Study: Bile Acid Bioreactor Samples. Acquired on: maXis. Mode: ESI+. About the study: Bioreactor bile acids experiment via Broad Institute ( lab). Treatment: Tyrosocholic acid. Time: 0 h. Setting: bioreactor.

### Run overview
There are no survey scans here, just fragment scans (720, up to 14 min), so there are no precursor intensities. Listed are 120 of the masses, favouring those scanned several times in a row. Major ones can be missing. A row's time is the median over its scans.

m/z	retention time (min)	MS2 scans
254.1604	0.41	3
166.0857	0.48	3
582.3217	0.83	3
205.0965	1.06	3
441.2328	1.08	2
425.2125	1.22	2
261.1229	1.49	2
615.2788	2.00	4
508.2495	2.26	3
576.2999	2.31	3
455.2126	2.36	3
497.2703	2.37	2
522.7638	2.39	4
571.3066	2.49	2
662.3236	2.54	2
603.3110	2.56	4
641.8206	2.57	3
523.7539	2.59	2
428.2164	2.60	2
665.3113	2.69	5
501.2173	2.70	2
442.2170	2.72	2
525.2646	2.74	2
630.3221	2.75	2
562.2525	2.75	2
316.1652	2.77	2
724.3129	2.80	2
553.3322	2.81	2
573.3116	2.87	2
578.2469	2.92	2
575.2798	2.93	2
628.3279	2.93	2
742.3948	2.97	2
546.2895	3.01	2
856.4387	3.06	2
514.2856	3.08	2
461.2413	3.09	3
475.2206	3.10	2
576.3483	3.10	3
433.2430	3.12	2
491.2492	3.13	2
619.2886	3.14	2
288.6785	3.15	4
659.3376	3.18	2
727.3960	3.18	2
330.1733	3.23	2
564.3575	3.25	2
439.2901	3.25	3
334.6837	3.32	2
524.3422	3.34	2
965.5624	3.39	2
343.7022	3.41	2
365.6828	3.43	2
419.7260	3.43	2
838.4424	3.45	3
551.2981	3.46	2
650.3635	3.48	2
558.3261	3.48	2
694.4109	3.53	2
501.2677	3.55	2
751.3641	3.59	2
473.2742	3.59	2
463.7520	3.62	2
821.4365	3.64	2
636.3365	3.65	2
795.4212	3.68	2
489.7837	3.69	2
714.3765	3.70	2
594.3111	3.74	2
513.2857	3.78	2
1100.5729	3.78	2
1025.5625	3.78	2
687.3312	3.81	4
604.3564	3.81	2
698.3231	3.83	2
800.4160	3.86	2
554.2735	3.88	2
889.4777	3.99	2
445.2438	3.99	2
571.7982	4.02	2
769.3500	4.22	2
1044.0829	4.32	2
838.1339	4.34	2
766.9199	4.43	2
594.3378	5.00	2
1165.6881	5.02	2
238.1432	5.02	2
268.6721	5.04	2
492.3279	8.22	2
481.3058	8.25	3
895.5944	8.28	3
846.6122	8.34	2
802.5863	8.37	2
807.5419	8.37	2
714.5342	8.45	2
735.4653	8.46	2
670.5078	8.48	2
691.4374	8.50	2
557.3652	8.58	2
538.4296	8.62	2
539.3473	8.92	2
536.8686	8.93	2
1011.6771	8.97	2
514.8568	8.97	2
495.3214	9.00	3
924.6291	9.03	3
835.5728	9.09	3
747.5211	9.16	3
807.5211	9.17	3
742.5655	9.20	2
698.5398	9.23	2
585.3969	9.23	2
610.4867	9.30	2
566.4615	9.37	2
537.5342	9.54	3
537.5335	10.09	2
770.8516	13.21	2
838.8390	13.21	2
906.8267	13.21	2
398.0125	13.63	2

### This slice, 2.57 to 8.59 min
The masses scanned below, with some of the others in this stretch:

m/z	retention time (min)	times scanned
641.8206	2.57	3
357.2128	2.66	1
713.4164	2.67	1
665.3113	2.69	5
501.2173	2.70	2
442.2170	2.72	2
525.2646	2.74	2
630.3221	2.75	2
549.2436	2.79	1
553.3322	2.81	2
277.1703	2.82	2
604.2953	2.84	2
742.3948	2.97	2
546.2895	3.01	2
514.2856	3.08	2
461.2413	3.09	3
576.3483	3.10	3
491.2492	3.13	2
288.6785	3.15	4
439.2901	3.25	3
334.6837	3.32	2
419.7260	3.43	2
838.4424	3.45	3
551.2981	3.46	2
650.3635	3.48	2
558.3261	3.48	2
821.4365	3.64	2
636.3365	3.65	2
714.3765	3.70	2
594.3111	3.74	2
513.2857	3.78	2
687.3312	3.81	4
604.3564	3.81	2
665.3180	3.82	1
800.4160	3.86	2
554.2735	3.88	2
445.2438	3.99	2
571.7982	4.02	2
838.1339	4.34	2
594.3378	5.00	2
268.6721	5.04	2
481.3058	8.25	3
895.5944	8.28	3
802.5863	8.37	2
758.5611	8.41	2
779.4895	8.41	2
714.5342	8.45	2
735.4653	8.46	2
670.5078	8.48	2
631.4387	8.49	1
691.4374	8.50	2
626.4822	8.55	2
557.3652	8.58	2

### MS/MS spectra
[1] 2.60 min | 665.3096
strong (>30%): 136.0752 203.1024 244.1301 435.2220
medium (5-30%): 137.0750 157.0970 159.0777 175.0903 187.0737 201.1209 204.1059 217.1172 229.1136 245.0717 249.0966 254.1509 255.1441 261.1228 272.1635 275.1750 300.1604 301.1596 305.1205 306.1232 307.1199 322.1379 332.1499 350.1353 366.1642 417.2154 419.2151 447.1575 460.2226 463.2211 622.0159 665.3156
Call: Likely formula C30H44N6O11 ([M+H]+, ion C30H45N6O11+).
Fragment ions:
- 665.3156: precursor
- 300.1604: C18H22NO3+
- 275.1750: C16H23N2O2+
- 261.1228: C14H17N2O3+
- 244.1301: C10H18N3O4+
- 229.1136: C5H17N4O6+
- 159.0777: C6H11N2O3+
- 157.0970: C7H13N2O2+
- 136.0752: C8H10NO+

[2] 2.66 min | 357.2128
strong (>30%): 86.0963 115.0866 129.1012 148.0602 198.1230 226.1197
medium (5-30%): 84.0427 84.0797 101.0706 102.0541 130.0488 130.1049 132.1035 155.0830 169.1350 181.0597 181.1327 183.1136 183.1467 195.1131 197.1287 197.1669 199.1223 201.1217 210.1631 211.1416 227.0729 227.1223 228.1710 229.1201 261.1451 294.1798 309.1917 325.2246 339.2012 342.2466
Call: Likely formula C16H28N4O5 ([M+H]+, ion C16H29N4O5+).
Fragment ions:
- 339.2012: C16H27N4O4+ (loss of H2O)
- 309.1917: C15H25N4O3+ (loss of CH4O2)
- 294.1798: C15H24N3O3+ (loss of CH5NO2)
- 261.1451: C11H21N2O5+ (loss of C5H8N2)
- 228.1710: C11H22N3O2+
- 226.1197: C10H16N3O3+
- 201.1217: C9H17N2O3+
- 199.1223: C13H15N2+
- 198.1230: C9H16N3O2+
- 197.1669: C11H21N2O+
- 197.1287: C10H17N2O2+
- 195.1131: C10H15N2O2+
- 183.1136: C9H15N2O2+
- 181.1327: C10H17N2O+
- 181.0597: C8H9N2O3+
- 169.1350: C9H17N2O+
- 155.0830: C7H11N2O2+
- 148.0602: C5H10NO4+
- 132.1035: C6H14NO2+
- 130.0488: C5H8NO3+
- 129.1012: C6H13N2O+
- 115.0866: C5H11N2O+
- 102.0541: C4H8NO2+
- 101.0706: C4H9N2O+
- 86.0963: C5H12N+
- 84.0797: C5H10N+
Ranked candidates for C16H28N4O5 [M+H]+:
- 0.16 Pro-Gln-Ile, CCC(C)C(NC(=O)C(CCC(N)=O)NC(=O)C1CCCN1)C(=O)O
- 0.84 other

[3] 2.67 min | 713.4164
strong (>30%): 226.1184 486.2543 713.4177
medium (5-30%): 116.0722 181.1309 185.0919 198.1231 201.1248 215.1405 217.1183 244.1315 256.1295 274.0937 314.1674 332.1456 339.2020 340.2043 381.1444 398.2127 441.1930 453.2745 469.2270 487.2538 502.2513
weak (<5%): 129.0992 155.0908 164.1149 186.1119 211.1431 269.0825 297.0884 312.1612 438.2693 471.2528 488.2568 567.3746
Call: Appears at about the same time as scan 2, and the two masses fit one molecule, C16H28N4O5, as [M+H]+ there and [2M+H]+ here. So this ion is probably C32H57N8O10+.
Fragment ions:
- 713.4177: precursor
- 502.2513: C21H36N5O9+
- 226.1184: C10H16N3O3+
- 201.1248: C9H17N2O3+
- 198.1231: C9H16N3O2+
- 186.1119: C9H16NO3+
- 185.0919: C8H13N2O3+
- 181.1309: C5H17N4O3+
- 116.0722: C5H10NO2+

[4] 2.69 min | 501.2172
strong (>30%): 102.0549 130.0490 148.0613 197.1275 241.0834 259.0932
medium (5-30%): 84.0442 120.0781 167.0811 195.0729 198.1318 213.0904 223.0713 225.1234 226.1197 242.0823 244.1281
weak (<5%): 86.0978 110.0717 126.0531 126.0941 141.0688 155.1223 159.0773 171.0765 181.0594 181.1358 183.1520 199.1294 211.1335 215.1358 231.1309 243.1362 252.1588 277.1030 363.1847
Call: Likely formula C21H32N4O10 ([M+H]+, ion C21H33N4O10+). Likely class: Polypeptides.
Fragment ions:
- 277.1030: C10H17N2O7+
- 259.0932: C10H15N2O6+
- 244.1281: C10H18N3O4+
- 242.0823: C14H12NO3+
- 226.1197: C10H16N3O3+
- 225.1234: C11H17N2O3+
- 223.0713: C10H11N2O4+
- 213.0904: C14H13O2+
- 197.1275: C10H17N2O2+
- 195.0729: C4H11N4O5+
- 167.0811: C8H11N2O2+
- 148.0613: C5H10NO4+
- 130.0490: C5H8NO3+
- 110.0717: C5H8N3+
- 102.0549: C4H8NO2+
- 86.0978: C5H12N+
- 84.0442: C4H6NO+
Ranked candidates for C21H32N4O10 [M+H]+:
- 0.08 CC(C)CC(NC(=O)C1CCC(=O)N1)C(=O)NC(CCC(=O)O)C(=O)NC(CCC(=O)O)C(=O)O (in silico)
- 0.07 CCC(C)C(NC(=O)C1CCC(=O)N1)C(=O)NC(CCC(=O)O)C(=O)NC(CCC(=O)O)C(=O)O (in silico)
- 0.85 other

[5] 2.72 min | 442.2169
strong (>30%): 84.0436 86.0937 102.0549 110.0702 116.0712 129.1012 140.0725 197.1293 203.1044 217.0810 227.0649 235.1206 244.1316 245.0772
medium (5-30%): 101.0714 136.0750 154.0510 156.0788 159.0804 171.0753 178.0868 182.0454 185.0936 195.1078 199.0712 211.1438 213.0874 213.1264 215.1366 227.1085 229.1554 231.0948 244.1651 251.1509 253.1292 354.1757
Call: Ranked ion formulas (unconfirmed): C20H32N3O8+ 0.09. Low-mass fragments fit 116.0712 C5H10NO2+, 102.0549 C4H8NO2+, 101.0714 C4H9N2O+.

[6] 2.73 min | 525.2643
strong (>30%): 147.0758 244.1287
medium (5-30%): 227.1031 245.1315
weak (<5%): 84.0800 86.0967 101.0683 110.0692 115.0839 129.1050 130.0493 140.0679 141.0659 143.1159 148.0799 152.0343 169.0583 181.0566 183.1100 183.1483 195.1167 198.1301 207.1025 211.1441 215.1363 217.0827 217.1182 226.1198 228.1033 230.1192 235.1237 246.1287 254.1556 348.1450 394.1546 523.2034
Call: Likely formula C23H36N6O8 ([M+H]+, ion C23H37N6O8+).
Fragment ions:
- 394.1546: C20H20N5O4+
- 244.1287: C10H18N3O4+
- 147.0758: C5H11N2O3+
- 130.0493: C5H8NO3+
Ranked candidates for C23H36N6O8 [M+H]+:
- 0.06 CC(C)CC(NC(=O)CNC(=O)C1CCC(=O)N1)C(=O)N1CCCC1C(=O)NC(CCC(N)=O)C(=O)O (in silico)
- 0.04 CCC(C)C(NC(=O)CNC(=O)C1CCC(=O)N1)C(=O)N1CCCC1C(=O)NC(CCC(N)=O)C(=O)O (in silico)
- 0.90 other

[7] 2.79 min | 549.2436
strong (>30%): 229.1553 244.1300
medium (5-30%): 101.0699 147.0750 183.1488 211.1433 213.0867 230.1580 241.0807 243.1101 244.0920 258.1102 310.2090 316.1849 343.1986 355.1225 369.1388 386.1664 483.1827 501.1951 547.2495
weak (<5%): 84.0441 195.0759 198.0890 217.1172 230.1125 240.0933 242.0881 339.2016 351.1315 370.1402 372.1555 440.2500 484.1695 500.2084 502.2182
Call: Low-mass fragments fit 147.0750 C5H11N2O3+, 101.0699 C4H9N2O+.

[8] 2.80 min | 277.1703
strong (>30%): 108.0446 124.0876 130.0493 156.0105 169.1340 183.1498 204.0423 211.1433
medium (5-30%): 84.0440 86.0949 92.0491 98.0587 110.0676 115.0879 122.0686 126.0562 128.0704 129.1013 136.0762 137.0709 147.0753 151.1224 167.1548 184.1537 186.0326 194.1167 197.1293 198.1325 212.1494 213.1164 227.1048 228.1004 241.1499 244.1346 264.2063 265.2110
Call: Low-mass fragments fit 115.0879 C5H11N2O+, 86.0949 C5H12N+. Possible markers: 86.0949 (leucine or isoleucine immonium).

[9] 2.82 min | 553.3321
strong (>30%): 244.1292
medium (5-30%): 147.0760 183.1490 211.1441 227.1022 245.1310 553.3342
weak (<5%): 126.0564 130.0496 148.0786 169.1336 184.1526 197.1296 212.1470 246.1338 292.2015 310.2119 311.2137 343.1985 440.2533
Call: [M+H]+ of C26H44N6O7; a weak lead is CC(C)CC(N)C(=O)N1CCCC1C(=O)NC(C(=O)N1CCCC1C(=O)NC(CCC(N)=O)C(=O)O)C(C)C or something close to it.
Fragment ions:
- 553.3342: precursor
- 244.1292: C10H18N3O4+
- 211.1441: C11H19N2O2+
- 183.1490: C10H19N2O+
- 147.0760: C5H11N2O3+

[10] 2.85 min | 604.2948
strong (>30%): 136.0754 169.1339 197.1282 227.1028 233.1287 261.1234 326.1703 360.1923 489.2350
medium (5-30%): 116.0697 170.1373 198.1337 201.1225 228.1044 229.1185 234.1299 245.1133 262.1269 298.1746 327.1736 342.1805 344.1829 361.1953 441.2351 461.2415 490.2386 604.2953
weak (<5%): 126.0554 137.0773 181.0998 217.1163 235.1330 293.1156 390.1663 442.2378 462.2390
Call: Likely beta-casochemotide-1, CC(C)C(NC(=O)C1CCCN1C(=O)C(N)Cc1ccc(O)cc1)C(=O)NC(CCC(=O)O)C(=O)N1CCCC1C(=O)O or a close isomer (C29H41N5O9, [M+H]+). Likely class: Polypeptides.
Fragment ions:
- 604.2953: precursor
- 489.2350: C24H33N4O7+
- 261.1234: C14H17N2O3+
- 245.1133: C10H17N2O5+
- 233.1287: C13H17N2O2+
- 229.1185: C10H17N2O4+
- 227.1028: C10H15N2O4+
- 201.1225: C9H17N2O3+
- 197.1282: C10H17N2O2+
- 181.0998: C14H13+
- 169.1339: C9H17N2O+
- 136.0754: C8H10NO+
- 116.0697: C5H10NO2+

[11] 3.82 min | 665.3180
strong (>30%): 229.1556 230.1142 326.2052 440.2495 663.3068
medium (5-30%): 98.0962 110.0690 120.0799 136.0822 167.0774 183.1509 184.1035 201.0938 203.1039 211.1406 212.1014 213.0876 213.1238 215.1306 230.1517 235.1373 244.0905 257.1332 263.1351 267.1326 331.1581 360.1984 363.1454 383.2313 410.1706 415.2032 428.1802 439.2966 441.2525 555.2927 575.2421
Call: Low-mass fragments fit 98.0962 C6H12N+.

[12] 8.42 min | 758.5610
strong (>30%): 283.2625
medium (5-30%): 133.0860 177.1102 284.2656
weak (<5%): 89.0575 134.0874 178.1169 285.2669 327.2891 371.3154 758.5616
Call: Likely CCCCCCCCCCCCCCCC(=O)OCCOCCOCCOCCOCCOCCOCCOCCOCCOCCOCCO or a close isomer (C38H76O13, [M+NH4]+). Likely class: Fatty Acyls.
Fragment ions:
- 758.5616: precursor
- 283.2625: C18H35O2+
- 177.1102: C8H17O4+
- 133.0860: C6H13O3+

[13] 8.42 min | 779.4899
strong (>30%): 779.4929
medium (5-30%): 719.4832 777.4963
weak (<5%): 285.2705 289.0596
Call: Comes out with scan 12, and together they fit one molecule, C38H76O13, as [M+NH4]+ there and [M+K]+ here. The ion is then C38H76KO13+.

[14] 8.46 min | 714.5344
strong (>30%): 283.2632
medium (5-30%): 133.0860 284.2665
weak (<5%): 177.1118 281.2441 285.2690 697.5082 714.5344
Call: Likely CCCCCCCCCCCCCCCC(=O)OCCOCCOCCOCCOCCOCCOCCOCCOCCOCCO or a close isomer (C36H72O12, [M+NH4]+).
Fragment ions:
- 714.5344: precursor
- 283.2632: C18H35O2+
- 133.0860: C6H13O3+

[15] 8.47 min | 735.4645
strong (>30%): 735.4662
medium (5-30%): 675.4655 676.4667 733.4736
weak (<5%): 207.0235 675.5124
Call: Appears at about the same time as scan 14, and together they fit one molecule, C36H72O12, as [M+NH4]+ there and [M+K]+ here. That would make the ion C36H72KO12+.

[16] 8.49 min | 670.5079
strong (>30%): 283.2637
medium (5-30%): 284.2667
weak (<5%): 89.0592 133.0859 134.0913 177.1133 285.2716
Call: Likely CCCCCCCCCCCCCCCC(=O)OCCOCCOCCOCCOCCOCCOCCOCCOCCO or a close isomer (C34H68O11, [M+NH4]+). Likely class: Fatty Acyls.
Fragment ions:
- 283.2637: C18H35O2+
- 133.0859: C6H13O3+

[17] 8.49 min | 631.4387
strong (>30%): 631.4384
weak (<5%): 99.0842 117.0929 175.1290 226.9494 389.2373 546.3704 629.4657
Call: Ion formula probably C32H64NaO10+. Another ion of the same compound would help confirm this.

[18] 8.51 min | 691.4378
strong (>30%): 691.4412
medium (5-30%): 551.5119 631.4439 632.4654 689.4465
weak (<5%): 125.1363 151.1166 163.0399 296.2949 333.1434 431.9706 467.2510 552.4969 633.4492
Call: Elutes with scan 16, and the two masses fit one molecule, C34H68O11, as [M+NH4]+ there and [M+K]+ here. So this ion is probably C34H68KO11+.

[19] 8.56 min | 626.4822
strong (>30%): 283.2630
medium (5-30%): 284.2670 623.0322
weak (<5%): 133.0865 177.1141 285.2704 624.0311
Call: [M+NH4]+ of C32H64O10; a weak lead is CCCCCCCCCCCCCCCC(=O)OCCOCCOCCOCCOCCOCCOCCOCCO or something close to it.
Fragment ions:
- 283.2630: C18H35O2+

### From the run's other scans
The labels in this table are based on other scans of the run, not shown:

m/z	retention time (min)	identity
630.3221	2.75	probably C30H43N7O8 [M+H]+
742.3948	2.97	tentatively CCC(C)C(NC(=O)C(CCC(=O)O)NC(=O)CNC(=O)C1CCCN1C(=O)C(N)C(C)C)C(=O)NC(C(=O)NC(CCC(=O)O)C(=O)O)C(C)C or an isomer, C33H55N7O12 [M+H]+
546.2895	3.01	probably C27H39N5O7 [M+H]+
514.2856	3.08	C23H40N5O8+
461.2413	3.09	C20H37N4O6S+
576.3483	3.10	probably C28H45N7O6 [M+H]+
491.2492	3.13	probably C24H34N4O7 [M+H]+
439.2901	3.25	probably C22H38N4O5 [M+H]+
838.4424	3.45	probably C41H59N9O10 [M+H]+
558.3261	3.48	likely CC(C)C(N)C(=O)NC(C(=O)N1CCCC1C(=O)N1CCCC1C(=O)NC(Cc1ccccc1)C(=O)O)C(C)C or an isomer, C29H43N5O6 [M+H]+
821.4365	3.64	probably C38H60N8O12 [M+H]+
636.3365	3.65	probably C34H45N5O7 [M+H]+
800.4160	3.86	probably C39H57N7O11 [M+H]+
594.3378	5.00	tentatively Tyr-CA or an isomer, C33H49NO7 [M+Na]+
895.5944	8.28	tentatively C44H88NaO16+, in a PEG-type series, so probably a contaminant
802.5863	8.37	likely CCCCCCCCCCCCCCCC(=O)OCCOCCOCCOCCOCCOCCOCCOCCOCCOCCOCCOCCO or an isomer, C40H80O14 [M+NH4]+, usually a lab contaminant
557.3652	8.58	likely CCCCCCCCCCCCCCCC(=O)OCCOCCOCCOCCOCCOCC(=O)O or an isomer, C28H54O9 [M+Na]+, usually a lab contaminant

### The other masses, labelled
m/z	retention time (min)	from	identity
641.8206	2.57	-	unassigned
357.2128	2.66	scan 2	probably C16H28N4O5 [M+H]+
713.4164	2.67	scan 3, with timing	probably [2M+H]+ of the molecule that gives 357.2128 (C16H28N4O5)
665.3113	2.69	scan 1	probably C30H44N6O11 [M+H]+
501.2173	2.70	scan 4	probably C21H32N4O10 [M+H]+
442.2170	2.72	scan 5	unassigned
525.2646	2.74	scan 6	probably C23H36N6O8 [M+H]+
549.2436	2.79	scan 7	unassigned
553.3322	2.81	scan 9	tentatively CC(C)CC(N)C(=O)N1CCCC1C(=O)NC(C(=O)N1CCCC1C(=O)NC(CCC(N)=O)C(=O)O)C(C)C or an isomer, C26H44N6O7 [M+H]+
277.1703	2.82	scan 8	unassigned
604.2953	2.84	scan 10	likely beta-casochemotide-1 or an isomer, C29H41N5O9 [M+H]+
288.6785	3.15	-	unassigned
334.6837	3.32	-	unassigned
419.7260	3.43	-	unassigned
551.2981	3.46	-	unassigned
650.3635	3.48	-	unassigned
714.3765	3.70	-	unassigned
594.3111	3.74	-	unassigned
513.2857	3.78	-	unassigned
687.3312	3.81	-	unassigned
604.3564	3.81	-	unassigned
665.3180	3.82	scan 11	unassigned
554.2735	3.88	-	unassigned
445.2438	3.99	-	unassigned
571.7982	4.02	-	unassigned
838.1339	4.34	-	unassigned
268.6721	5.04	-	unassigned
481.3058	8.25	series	likely an ethoxylated polymer, one of a series with steps of C2H4O
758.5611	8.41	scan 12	likely CCCCCCCCCCCCCCCC(=O)OCCOCCOCCOCCOCCOCCOCCOCCOCCOCCOCCO or an isomer, C38H76O13 [M+NH4]+, usually a lab contaminant
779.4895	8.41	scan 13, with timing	probably [M+K]+ of the molecule that gives 758.5611 (C38H76O13), usually a lab contaminant
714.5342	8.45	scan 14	likely CCCCCCCCCCCCCCCC(=O)OCCOCCOCCOCCOCCOCCOCCOCCOCCOCCO or an isomer, C36H72O12 [M+NH4]+, usually a lab contaminant
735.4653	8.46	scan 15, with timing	probably [M+K]+ of the molecule that gives 714.5342 (C36H72O12), usually a lab contaminant
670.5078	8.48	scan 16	likely CCCCCCCCCCCCCCCC(=O)OCCOCCOCCOCCOCCOCCOCCOCCOCCO or an isomer, C34H68O11 [M+NH4]+, usually a lab contaminant
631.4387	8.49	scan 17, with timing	probably [M+Na]+ of the molecule that gives 626.4822 (C32H64O10), usually a lab contaminant
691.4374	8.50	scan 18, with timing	probably [M+K]+ of the molecule that gives 670.5078 (C34H68O11), usually a lab contaminant
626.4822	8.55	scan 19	tentatively CCCCCCCCCCCCCCCC(=O)OCCOCCOCCOCCOCCOCCOCCOCCO or an isomer, C32H64O10 [M+NH4]+, usually a lab contaminant

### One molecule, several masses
- At 2.66 min, 2 masses probably come from one molecule, C16H28N4O5: 357.2128 [M+H]+ and 713.4164 [2M+H]+.
- At 8.41 min, 2 masses probably come from one molecule, likely CCCCCCCCCCCCCCCC(=O)OCCOCCOCCOCCOCCOCCOCCOCCOCCOCCOCCO or an isomer (C38H76O13), usually a lab contaminant: 758.5611 [M+NH4]+ and 779.4895 [M+K]+.
- At 8.45 min, 2 masses probably come from one molecule, likely CCCCCCCCCCCCCCCC(=O)OCCOCCOCCOCCOCCOCCOCCOCCOCCOCCO or an isomer (C36H72O12), usually a lab contaminant: 714.5342 [M+NH4]+ and 735.4653 [M+K]+.
- At 8.48 min, 2 masses probably come from one molecule, likely CCCCCCCCCCCCCCCC(=O)OCCOCCOCCOCCOCCOCCOCCOCCOCCO or an isomer (C34H68O11), usually a lab contaminant: 670.5078 [M+NH4]+ and 691.4374 [M+K]+.
- At 8.55 min, 2 masses probably come from one molecule, tentatively CCCCCCCCCCCCCCCC(=O)OCCOCCOCCOCCOCCOCCOCCOCCO or an isomer (C32H64O10), usually a lab contaminant: 626.4822 [M+NH4]+ and 631.4387 [M+Na]+.